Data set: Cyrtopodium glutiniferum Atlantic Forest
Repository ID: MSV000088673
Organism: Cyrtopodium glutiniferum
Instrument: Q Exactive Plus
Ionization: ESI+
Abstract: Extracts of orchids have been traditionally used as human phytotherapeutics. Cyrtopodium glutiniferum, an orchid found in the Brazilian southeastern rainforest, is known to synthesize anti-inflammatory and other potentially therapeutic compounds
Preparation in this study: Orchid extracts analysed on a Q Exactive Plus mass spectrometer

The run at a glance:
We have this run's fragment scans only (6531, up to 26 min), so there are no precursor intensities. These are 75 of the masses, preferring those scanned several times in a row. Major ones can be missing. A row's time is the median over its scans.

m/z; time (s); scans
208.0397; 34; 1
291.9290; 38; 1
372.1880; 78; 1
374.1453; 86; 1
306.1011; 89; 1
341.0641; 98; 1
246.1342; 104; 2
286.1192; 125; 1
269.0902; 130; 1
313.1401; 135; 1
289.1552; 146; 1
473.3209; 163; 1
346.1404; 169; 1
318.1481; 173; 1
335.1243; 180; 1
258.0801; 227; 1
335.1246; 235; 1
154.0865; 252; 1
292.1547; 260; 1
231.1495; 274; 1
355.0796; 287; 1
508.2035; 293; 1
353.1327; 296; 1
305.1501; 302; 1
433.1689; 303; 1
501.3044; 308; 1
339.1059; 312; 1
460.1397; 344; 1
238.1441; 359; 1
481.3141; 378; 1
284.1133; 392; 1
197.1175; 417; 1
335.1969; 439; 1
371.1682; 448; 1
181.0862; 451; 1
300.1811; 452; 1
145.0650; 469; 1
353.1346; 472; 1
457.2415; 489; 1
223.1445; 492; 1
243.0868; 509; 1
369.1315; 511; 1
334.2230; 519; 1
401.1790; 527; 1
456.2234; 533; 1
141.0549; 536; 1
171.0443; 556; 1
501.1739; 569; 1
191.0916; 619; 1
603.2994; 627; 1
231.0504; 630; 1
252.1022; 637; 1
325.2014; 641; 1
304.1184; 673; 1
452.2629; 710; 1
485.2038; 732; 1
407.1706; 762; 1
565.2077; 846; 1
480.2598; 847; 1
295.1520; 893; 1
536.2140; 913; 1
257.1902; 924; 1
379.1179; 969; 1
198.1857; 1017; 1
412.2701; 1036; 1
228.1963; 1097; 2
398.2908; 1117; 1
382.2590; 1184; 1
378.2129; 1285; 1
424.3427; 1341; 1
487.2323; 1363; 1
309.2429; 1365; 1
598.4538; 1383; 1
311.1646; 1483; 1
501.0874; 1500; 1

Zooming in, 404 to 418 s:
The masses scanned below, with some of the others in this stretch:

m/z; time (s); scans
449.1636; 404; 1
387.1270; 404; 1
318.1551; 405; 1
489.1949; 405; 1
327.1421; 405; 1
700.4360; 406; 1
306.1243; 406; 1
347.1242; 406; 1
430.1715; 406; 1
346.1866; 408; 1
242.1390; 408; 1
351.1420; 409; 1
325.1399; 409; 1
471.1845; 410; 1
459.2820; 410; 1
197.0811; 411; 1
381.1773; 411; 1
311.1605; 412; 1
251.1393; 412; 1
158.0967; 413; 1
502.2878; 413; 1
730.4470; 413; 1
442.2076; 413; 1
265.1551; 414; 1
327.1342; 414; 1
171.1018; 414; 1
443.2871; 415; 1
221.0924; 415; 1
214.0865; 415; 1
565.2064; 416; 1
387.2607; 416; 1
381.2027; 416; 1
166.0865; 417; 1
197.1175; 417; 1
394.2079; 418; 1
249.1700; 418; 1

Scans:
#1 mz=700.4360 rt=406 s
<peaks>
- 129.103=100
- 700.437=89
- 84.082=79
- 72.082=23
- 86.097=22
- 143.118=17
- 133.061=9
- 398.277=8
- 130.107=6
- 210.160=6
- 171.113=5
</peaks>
Likely formula C31H57N9O9 ([M+H]+, ion C31H58N9O9+). (p = 0.99). Likely class: Carboxylic acids and derivatives.
Peak formulas, by exact mass: m/z 72.082 C4H10N+ | m/z 84.082 C5H10N+ | m/z 86.097 C5H12N+ | m/z 129.103 C6H13N2O+ | m/z 133.061 C4H9N2O3+ | m/z 143.118 C7H15N2O+ | m/z 171.113 C8H15N2O2+ | m/z 210.160 C11H20N3O+ | m/z 700.437 precursor

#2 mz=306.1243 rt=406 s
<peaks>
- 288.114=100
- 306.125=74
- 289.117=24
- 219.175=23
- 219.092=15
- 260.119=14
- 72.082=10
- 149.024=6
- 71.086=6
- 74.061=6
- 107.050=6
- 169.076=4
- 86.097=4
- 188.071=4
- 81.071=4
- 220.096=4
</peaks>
Likely formula C18H15N3O2 ([M+H]+, ion C18H16N3O2+). (p = 0.81).
Peak formulas, by exact mass: m/z 74.061 C3H8NO+ | m/z 81.071 C6H9+ | m/z 107.050 C7H7O+ (loss of C11H9N3O) | m/z 169.076 C11H9N2+ (loss of C7H7NO2) | m/z 188.071 C11H10NO2+ (loss of C7H6N2) | m/z 219.092 C15H11N2+ (loss of C3H5NO2) | m/z 260.119 C17H14N3+ (loss of CH2O2) | m/z 288.114 C18H14N3O+ (loss of H2O) | m/z 306.125 precursor

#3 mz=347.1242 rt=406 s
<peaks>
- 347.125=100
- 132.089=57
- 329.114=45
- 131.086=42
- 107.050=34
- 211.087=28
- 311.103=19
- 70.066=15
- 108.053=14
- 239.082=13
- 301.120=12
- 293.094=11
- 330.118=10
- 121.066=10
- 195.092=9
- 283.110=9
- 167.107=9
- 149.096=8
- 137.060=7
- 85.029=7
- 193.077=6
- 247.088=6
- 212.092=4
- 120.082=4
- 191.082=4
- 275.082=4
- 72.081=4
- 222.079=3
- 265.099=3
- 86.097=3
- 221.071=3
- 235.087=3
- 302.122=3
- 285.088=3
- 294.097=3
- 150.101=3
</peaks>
Likely formula C17H18N2O6 ([M+H]+, ion C17H19N2O6+). (p = 0.97).
Peak formulas, by exact mass: m/z 70.066 C4H8N+ | m/z 72.081 C4H10N+ | m/z 85.029 C4H5O2+ | m/z 86.097 C5H12N+ | m/z 107.050 C7H7O+ | m/z 120.082 C8H10N+ | m/z 121.066 C8H9O+ | m/z 131.086 C10H11+ | m/z 137.060 C8H9O2+ | m/z 149.096 C10H13O+ (loss of C7H6N2O5) | m/z 167.107 C10H15O2+ (loss of C7H4N2O4) | m/z 191.082 C10H11N2O2+ (loss of C7H8O4) | m/z 193.077 C13H9N2+ (loss of C4H10O6) | m/z 195.092 C13H11N2+ (loss of C4H8O6) | m/z 211.087 C13H11N2O+ (loss of C4H8O5) | m/z 235.087 C15H11N2O+ | m/z 239.082 C14H11N2O2+ (loss of C3H8O4) | m/z 247.088 C16H11N2O+ | m/z 265.099 C16H13N2O2+ | m/z 283.110 C16H15N2O3+ (loss of CH2O2 + H2O) | m/z 285.088 C15H13N2O4+ (loss of C2H6O2) | m/z 293.094 C17H13N2O3+ (loss of 3 H2O) | m/z 301.120 C16H17N2O4+ (loss of CH2O2) | m/z 329.114 C17H17N2O5+ (loss of H2O) | m/z 347.125 precursor

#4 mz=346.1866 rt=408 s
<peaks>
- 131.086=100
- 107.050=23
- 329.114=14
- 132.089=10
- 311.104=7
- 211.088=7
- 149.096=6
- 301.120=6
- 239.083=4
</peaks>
Likely formula C16H24O7 ([M+NH4]+, ion C16H28NO7+). (p = 0.99).
Structure candidates for C16H24O7 [M+NH4]+, most likely first: CC(C)(O)c1ccc(COC2OC(CO)C(O)C(O)C2O)cc1: 0.06 | CC(O)CC(OC1OC(CO)C(O)C(O)C1O)c1ccccc1 (in silico): 0.05 | CC(CC(O)c1ccccc1)OC1OC(CO)C(O)C(O)C1O (in silico): 0.03 | other: 0.86
Peak formulas, by exact mass: m/z 107.050 C7H7O+ | m/z 131.086 C10H11+ | m/z 149.096 C10H13O+ (loss of C6H15NO6)

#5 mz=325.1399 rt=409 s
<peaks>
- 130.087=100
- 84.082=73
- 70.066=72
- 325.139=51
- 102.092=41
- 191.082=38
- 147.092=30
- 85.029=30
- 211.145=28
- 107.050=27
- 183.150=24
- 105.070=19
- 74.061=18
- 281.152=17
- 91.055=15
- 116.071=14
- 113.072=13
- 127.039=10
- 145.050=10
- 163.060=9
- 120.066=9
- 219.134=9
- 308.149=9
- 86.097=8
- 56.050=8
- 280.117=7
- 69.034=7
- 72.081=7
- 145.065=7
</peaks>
Ion formula probably C15H21N2O6+. (p = 0.58).
Peak formulas, by exact mass: m/z 56.050 C3H6N+ | m/z 69.034 C4H5O+ | m/z 70.066 C4H8N+ | m/z 72.081 C4H10N+ | m/z 74.061 C3H8NO+ | m/z 84.082 C5H10N+ | m/z 85.029 C4H5O2+ | m/z 86.097 C5H12N+ | m/z 91.055 C7H7+ | m/z 102.092 C5H12NO+ | m/z 105.070 C8H9+ | m/z 107.050 C7H7O+ | m/z 113.072 C5H9N2O+ | m/z 116.071 C5H10NO2+ | m/z 120.066 C4H10NO3+ | m/z 127.039 C6H7O3+ (loss of C9H14N2O3) | m/z 130.087 C6H12NO2+ (loss of C9H9NO4) | m/z 145.050 C6H9O4+ (loss of C9H12N2O2) | m/z 145.065 C10H9O+ (loss of C5H12N2O5) | m/z 147.092 C9H11N2+ (loss of C6H10O6) | m/z 163.060 C6H11O5+ (loss of C9H10N2O) | m/z 191.082 C10H11N2O2+ (loss of C5H10O4) | m/z 211.145 C11H19N2O2+ (loss of C4H2O4) | m/z 281.152 C14H21N2O4+ (loss of CO2) | m/z 325.139 precursor

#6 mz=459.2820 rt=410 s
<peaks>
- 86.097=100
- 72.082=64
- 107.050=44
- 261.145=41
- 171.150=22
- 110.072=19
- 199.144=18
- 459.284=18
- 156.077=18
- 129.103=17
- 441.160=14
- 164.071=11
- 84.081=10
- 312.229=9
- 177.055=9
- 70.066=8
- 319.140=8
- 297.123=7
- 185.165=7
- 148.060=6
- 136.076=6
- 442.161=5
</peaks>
Tentatively CCC(C)C(NC(=O)C(NC(=O)C(N)C(C)C)C(C)C)C(=O)NC(CCC(=O)O)C(=O)O or a related isomer (C21H38N4O7, [M+H]+). (p = 0.52).
Structure candidates for C21H38N4O7 [M+H]+, most likely first: CCC(C)C(NC(=O)C(NC(=O)C(N)C(C)C)C(C)C)C(=O)NC(CCC(=O)O)C(=O)O: 0.10 | other: 0.90
Peak formulas, by exact mass: m/z 70.066 C4H8N+ | m/z 72.082 C4H10N+ | m/z 84.081 C5H10N+ | m/z 86.097 C5H12N+ | m/z 107.050 C7H7O+ | m/z 110.072 C5H8N3+ | m/z 129.103 C6H13N2O+ | m/z 136.076 C8H10NO+ | m/z 156.077 C6H10N3O2+ | m/z 164.071 C9H10NO2+ | m/z 171.150 C9H19N2O+ | m/z 177.055 C10H9O3+ | m/z 185.165 C10H21N2O+ | m/z 199.144 C10H19N2O2+ | m/z 261.145 C11H21N2O5+ (loss of C10H18N2O2) | m/z 312.229 C16H30N3O3+ (loss of C5H9NO4) | m/z 459.284 precursor

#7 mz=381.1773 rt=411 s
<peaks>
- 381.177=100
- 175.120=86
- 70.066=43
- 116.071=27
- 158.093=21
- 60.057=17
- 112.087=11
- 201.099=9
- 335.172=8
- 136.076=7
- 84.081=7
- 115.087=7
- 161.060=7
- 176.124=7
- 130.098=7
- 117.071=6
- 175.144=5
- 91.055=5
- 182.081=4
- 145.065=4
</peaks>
Likely formula C17H24N4O6 ([M+H]+, ion C17H25N4O6+). (p = 1.00). Likely class: Carboxylic acids and derivatives.
Structure candidates for C17H24N4O6 [M+H]+, most likely first: N=C(N)NCCCC(NC(=O)CC(O)(Cc1ccccc1)C(=O)O)C(=O)O (in silico): 0.14 | other: 0.86
Peak formulas, by exact mass: m/z 70.066 C4H8N+ | m/z 84.081 C5H10N+ | m/z 91.055 C7H7+ | m/z 112.087 C5H10N3+ | m/z 115.087 C5H11N2O+ | m/z 116.071 C5H10NO2+ | m/z 117.071 C9H9+ | m/z 130.098 C5H12N3O+ | m/z 136.076 C8H10NO+ | m/z 145.065 C10H9O+ | m/z 158.093 C6H12N3O2+ | m/z 161.060 C10H9O2+ | m/z 175.120 C6H15N4O2+ | m/z 175.144 C8H19N2O2+ | m/z 182.081 C9H12NO3+ (loss of C8H13N3O3) | m/z 201.099 C7H13N4O3+ (loss of C10H12O3) | m/z 335.172 C16H23N4O4+ (loss of CH2O2) | m/z 381.177 precursor

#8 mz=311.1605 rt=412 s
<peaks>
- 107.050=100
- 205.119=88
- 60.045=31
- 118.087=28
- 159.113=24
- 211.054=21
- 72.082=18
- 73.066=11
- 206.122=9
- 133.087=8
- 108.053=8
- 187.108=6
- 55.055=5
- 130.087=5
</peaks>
Likely formula C15H22N2O5 ([M+H]+, ion C15H23N2O5+). (p = 0.99). Likely class: Carboxylic acids and derivatives.
Peak formulas, by exact mass: m/z 55.055 C4H7+ | m/z 60.045 C2H6NO+ | m/z 72.082 C4H10N+ | m/z 73.066 C4H9O+ | m/z 107.050 C7H7O+ | m/z 118.087 C5H12NO2+ (loss of C10H11NO3) | m/z 130.087 C6H12NO2+ (loss of C9H11NO3) | m/z 133.087 C6H13O3+ (loss of C9H10N2O2) | m/z 159.113 C7H15N2O2+ (loss of C8H8O3) | m/z 187.108 C8H15N2O3+ (loss of C7H8O2) | m/z 205.119 C8H17N2O4+ (loss of C7H6O)

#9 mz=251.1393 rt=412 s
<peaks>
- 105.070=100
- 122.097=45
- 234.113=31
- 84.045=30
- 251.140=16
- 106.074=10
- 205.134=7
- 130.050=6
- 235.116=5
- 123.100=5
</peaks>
Likely formula C13H18N2O3 ([M+H]+, ion C13H19N2O3+). (p = 0.99). Likely class: Carboxylic acids and derivatives.
Structure candidates for C13H18N2O3 [M+H]+, most likely first: 2-amino-5-oxo-5-(2-phenylethylamino)pentanoic acid, NC(CCC(=O)NCCc1ccccc1)C(=O)O (in silico): 0.23 | other: 0.77
Peak formulas, by exact mass: m/z 84.045 C4H6NO+ (loss of C9H13NO2) | m/z 105.070 C8H9+ (loss of C5H10N2O3) | m/z 122.097 C8H12N+ (loss of C5H7NO3) | m/z 130.050 C5H8NO3+ (loss of C8H11N) | m/z 205.134 C12H17N2O+ (loss of CH2O2) | m/z 234.113 C13H16NO3+ (loss of NH3) | m/z 251.140 precursor

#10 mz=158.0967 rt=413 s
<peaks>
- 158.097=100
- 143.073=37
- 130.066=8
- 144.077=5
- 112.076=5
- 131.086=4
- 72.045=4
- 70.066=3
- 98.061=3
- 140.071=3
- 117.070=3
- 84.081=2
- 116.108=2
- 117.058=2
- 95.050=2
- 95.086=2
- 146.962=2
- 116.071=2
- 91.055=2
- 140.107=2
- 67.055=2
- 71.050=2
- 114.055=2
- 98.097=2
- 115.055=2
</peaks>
The ion is C11H12N+. Possibly formed in the source. (p = 0.93).
Peak formulas, by exact mass: m/z 67.055 C5H7+ (loss of C6H5N) | m/z 70.066 C4H8N+ (loss of C7H4) | m/z 91.055 C7H7+ (loss of C4H5N) | m/z 115.055 C9H7+ (loss of C2H5N) | m/z 117.070 C9H9+ (loss of C2H3N) | m/z 130.066 C9H8N+ (loss of C2H4) | m/z 131.086 C10H11+ (loss of HCN) | m/z 143.073 C10H9N+• | m/z 158.097 precursor

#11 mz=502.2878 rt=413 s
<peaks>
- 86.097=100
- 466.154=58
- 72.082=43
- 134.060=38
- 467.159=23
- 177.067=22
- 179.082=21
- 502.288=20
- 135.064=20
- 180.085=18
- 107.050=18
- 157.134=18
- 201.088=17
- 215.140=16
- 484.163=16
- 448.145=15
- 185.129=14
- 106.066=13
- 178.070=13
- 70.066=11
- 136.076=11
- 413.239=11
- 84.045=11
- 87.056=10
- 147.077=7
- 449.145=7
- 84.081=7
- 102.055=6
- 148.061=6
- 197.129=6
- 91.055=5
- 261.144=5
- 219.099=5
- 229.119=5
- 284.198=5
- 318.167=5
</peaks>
Likely formula C22H39N5O8 ([M+H]+, ion C22H40N5O8+). (p = 0.93). Likely class: Carboxylic acids and derivatives. This scan alone may not settle the call.
Peak formulas, by exact mass: m/z 70.066 C4H8N+ | m/z 72.082 C4H10N+ | m/z 84.045 C4H6NO+ | m/z 84.081 C5H10N+ | m/z 86.097 C5H12N+ | m/z 87.056 C3H7N2O+ | m/z 91.055 C7H7+ | m/z 102.055 C4H8NO2+ | m/z 106.066 C7H8N+ | m/z 107.050 C7H7O+ | m/z 134.060 C8H8NO+ | m/z 136.076 C8H10NO+ | m/z 147.077 C5H11N2O3+ | m/z 148.061 C5H10NO4+ | m/z 157.134 C8H17N2O+ | m/z 177.067 C9H9N2O2+ | m/z 179.082 C9H11N2O2+ | m/z 185.129 C9H17N2O2+ | m/z 197.129 C10H17N2O2+ | m/z 201.088 C8H13N2O4+ | m/z 215.140 C10H19N2O3+ | m/z 219.099 C8H15N2O5+ | m/z 229.119 C10H17N2O4+ | m/z 284.198 C14H26N3O3+ | m/z 318.167 C13H24N3O6+ (loss of C9H16N2O2) | m/z 502.288 precursor

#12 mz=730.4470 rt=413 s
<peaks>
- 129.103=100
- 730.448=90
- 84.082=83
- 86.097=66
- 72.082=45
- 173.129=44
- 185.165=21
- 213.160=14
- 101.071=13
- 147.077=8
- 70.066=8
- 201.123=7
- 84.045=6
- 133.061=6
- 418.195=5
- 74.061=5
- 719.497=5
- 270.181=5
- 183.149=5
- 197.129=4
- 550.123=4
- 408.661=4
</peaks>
Likely formula C32H59N9O10 ([M+H]+, ion C32H60N9O10+). (p = 0.95). Likely class: Carboxylic acids and derivatives.
Peak formulas, by exact mass: m/z 70.066 C4H8N+ | m/z 72.082 C4H10N+ | m/z 74.061 C3H8NO+ | m/z 84.045 C4H6NO+ | m/z 84.082 C5H10N+ | m/z 86.097 C5H12N+ | m/z 101.071 C4H9N2O+ | m/z 129.103 C6H13N2O+ | m/z 133.061 C4H9N2O3+ | m/z 147.077 C5H11N2O3+ | m/z 173.129 C8H17N2O2+ | m/z 185.165 C10H21N2O+ | m/z 197.129 C10H17N2O2+ | m/z 418.195 C16H28N5O8+ | m/z 730.448 precursor

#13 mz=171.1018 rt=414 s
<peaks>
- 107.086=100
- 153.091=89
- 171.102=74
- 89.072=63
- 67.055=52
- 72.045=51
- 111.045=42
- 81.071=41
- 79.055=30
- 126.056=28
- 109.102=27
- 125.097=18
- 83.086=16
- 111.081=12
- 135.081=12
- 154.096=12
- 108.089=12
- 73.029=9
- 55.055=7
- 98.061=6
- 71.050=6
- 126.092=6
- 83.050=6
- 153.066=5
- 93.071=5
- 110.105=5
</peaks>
Likely formula C9H14O3 ([M+H]+, ion C9H15O3+). (p = 0.96).
Peak formulas, by exact mass: m/z 55.055 C4H7+ (loss of C5H8O3) | m/z 67.055 C5H7+ (loss of C4H8O3) | m/z 71.050 C4H7O+ (loss of C5H8O2) | m/z 73.029 C3H5O2+ (loss of C6H10O) | m/z 79.055 C6H7+ (loss of C3H8O3) | m/z 81.071 C6H9+ (loss of C3H6O3) | m/z 83.050 C5H7O+ (loss of C4H8O2) | m/z 83.086 C6H11+ (loss of C3H4O3) | m/z 93.071 C7H9+ (loss of C2H6O3) | m/z 107.086 C8H11+ (loss of CH2O2 + H2O) | m/z 109.102 C8H13+ (loss of CH2O3) | m/z 111.045 C6H7O2+ (loss of C3H8O) | m/z 111.081 C7H11O+ (loss of C2H4O2) | m/z 125.097 C8H13O+ (loss of CH2O2) | m/z 135.081 C9H11O+ (loss of 2 H2O) | m/z 153.091 C9H13O2+ (loss of H2O) | m/z 171.102 precursor

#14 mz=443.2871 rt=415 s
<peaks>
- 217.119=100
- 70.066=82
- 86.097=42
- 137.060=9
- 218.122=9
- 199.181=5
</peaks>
Likely formula C21H38N4O6 ([M+H]+, ion C21H39N4O6+). (p = 0.99). Likely class: Polypeptides.
Structure candidates for C21H38N4O6 [M+H]+, most likely first: CCC(C)C(N)C(=O)NC(C(=O)N1CCCC1C(=O)NC(C(=O)O)C(C)O)C(C)CC (in silico): 0.05 | CCC(C)C(NC(=O)C(N)CC(C)C)C(=O)N1CCCC1C(=O)NC(C(=O)O)C(C)O (in silico): 0.04 | CCC(C)C(N)C(=O)NC(CC(C)C)C(=O)N1CCCC1C(=O)NC(C(=O)O)C(C)O (in silico): 0.03 | other: 0.88
Peak formulas, by exact mass: m/z 70.066 C4H8N+ | m/z 86.097 C5H12N+ | m/z 137.060 C8H9O2+ | m/z 199.181 C11H23N2O+ | m/z 217.119 C9H17N2O4+

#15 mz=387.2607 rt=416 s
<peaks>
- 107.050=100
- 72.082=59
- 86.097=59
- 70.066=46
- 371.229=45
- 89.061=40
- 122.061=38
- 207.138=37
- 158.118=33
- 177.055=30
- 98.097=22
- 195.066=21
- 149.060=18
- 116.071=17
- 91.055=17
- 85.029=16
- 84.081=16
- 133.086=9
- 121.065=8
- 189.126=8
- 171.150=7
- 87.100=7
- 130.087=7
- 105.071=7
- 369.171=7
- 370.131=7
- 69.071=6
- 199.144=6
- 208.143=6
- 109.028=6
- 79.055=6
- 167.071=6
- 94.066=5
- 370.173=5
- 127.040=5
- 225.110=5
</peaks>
Ranked ion formulas (unconfirmed): C18H35N4O5+ 0.32. By mass alone: 171.150 C9H19N2O+, 167.071 C9H11O3+, 133.086 C6H13O3+, 130.087 C6H12NO2+, 127.040 C6H7O3+, 122.061 C7H8NO+, 121.065 C8H9O+, 116.071 C5H10NO2+, 107.050 C7H7O+, 105.071 C8H9+, 98.097 C6H12N+, 94.066 C6H8N+, 91.055 C7H7+, 89.061 C4H9O2+, 86.097 C5H12N+, 85.029 C4H5O2+, 84.081 C5H10N+, 79.055 C6H7+, 72.082 C4H10N+, 70.066 C4H8N+, 69.071 C5H9+. Commonly read as 91.055 (benzyl or tropylium), 89.061 (polyethylene glycol unit), 86.097 (leucine or isoleucine immonium), though other structures fit.

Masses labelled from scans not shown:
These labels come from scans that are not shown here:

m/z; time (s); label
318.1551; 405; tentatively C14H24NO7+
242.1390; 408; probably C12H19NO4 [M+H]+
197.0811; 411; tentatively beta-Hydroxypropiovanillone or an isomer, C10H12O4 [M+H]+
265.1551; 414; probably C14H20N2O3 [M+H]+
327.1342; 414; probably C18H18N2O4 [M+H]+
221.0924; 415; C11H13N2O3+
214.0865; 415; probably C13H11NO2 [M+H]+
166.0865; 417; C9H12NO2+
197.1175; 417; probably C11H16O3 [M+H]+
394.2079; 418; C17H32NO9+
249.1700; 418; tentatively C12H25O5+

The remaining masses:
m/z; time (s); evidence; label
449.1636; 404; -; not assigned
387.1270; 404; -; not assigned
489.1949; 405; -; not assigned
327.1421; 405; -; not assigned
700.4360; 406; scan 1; probably C31H57N9O9 [M+H]+
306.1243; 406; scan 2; probably C18H15N3O2 [M+H]+
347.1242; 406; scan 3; probably C17H18N2O6 [M+H]+
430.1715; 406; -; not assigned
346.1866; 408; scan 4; probably C16H24O7 [M+NH4]+
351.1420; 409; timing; probably [M+Na]+ of the molecule that gives 346.1866 (C16H24O7)
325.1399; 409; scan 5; tentatively C15H21N2O6+
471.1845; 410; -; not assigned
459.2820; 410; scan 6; tentatively CCC(C)C(NC(=O)C(NC(=O)C(N)C(C)C)C(C)C)C(=O)NC(CCC(=O)O)C(=O)O or an isomer, C21H38N4O7 [M+H]+
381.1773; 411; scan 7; probably C17H24N4O6 [M+H]+
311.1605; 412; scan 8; probably C15H22N2O5 [M+H]+
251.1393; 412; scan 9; probably C13H18N2O3 [M+H]+
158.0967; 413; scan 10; C11H12N+
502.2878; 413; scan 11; probably C22H39N5O8 [M+H]+
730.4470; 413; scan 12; probably C32H59N9O10 [M+H]+
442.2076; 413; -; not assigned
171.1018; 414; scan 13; probably C9H14O3 [M+H]+
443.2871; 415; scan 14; probably C21H38N4O6 [M+H]+
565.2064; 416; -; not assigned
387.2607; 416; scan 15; not assigned
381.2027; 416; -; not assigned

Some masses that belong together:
- At 408 s, 2 masses probably come from one molecule, C16H24O7: 346.1866 [M+NH4]+ and 351.1420 [M+Na]+.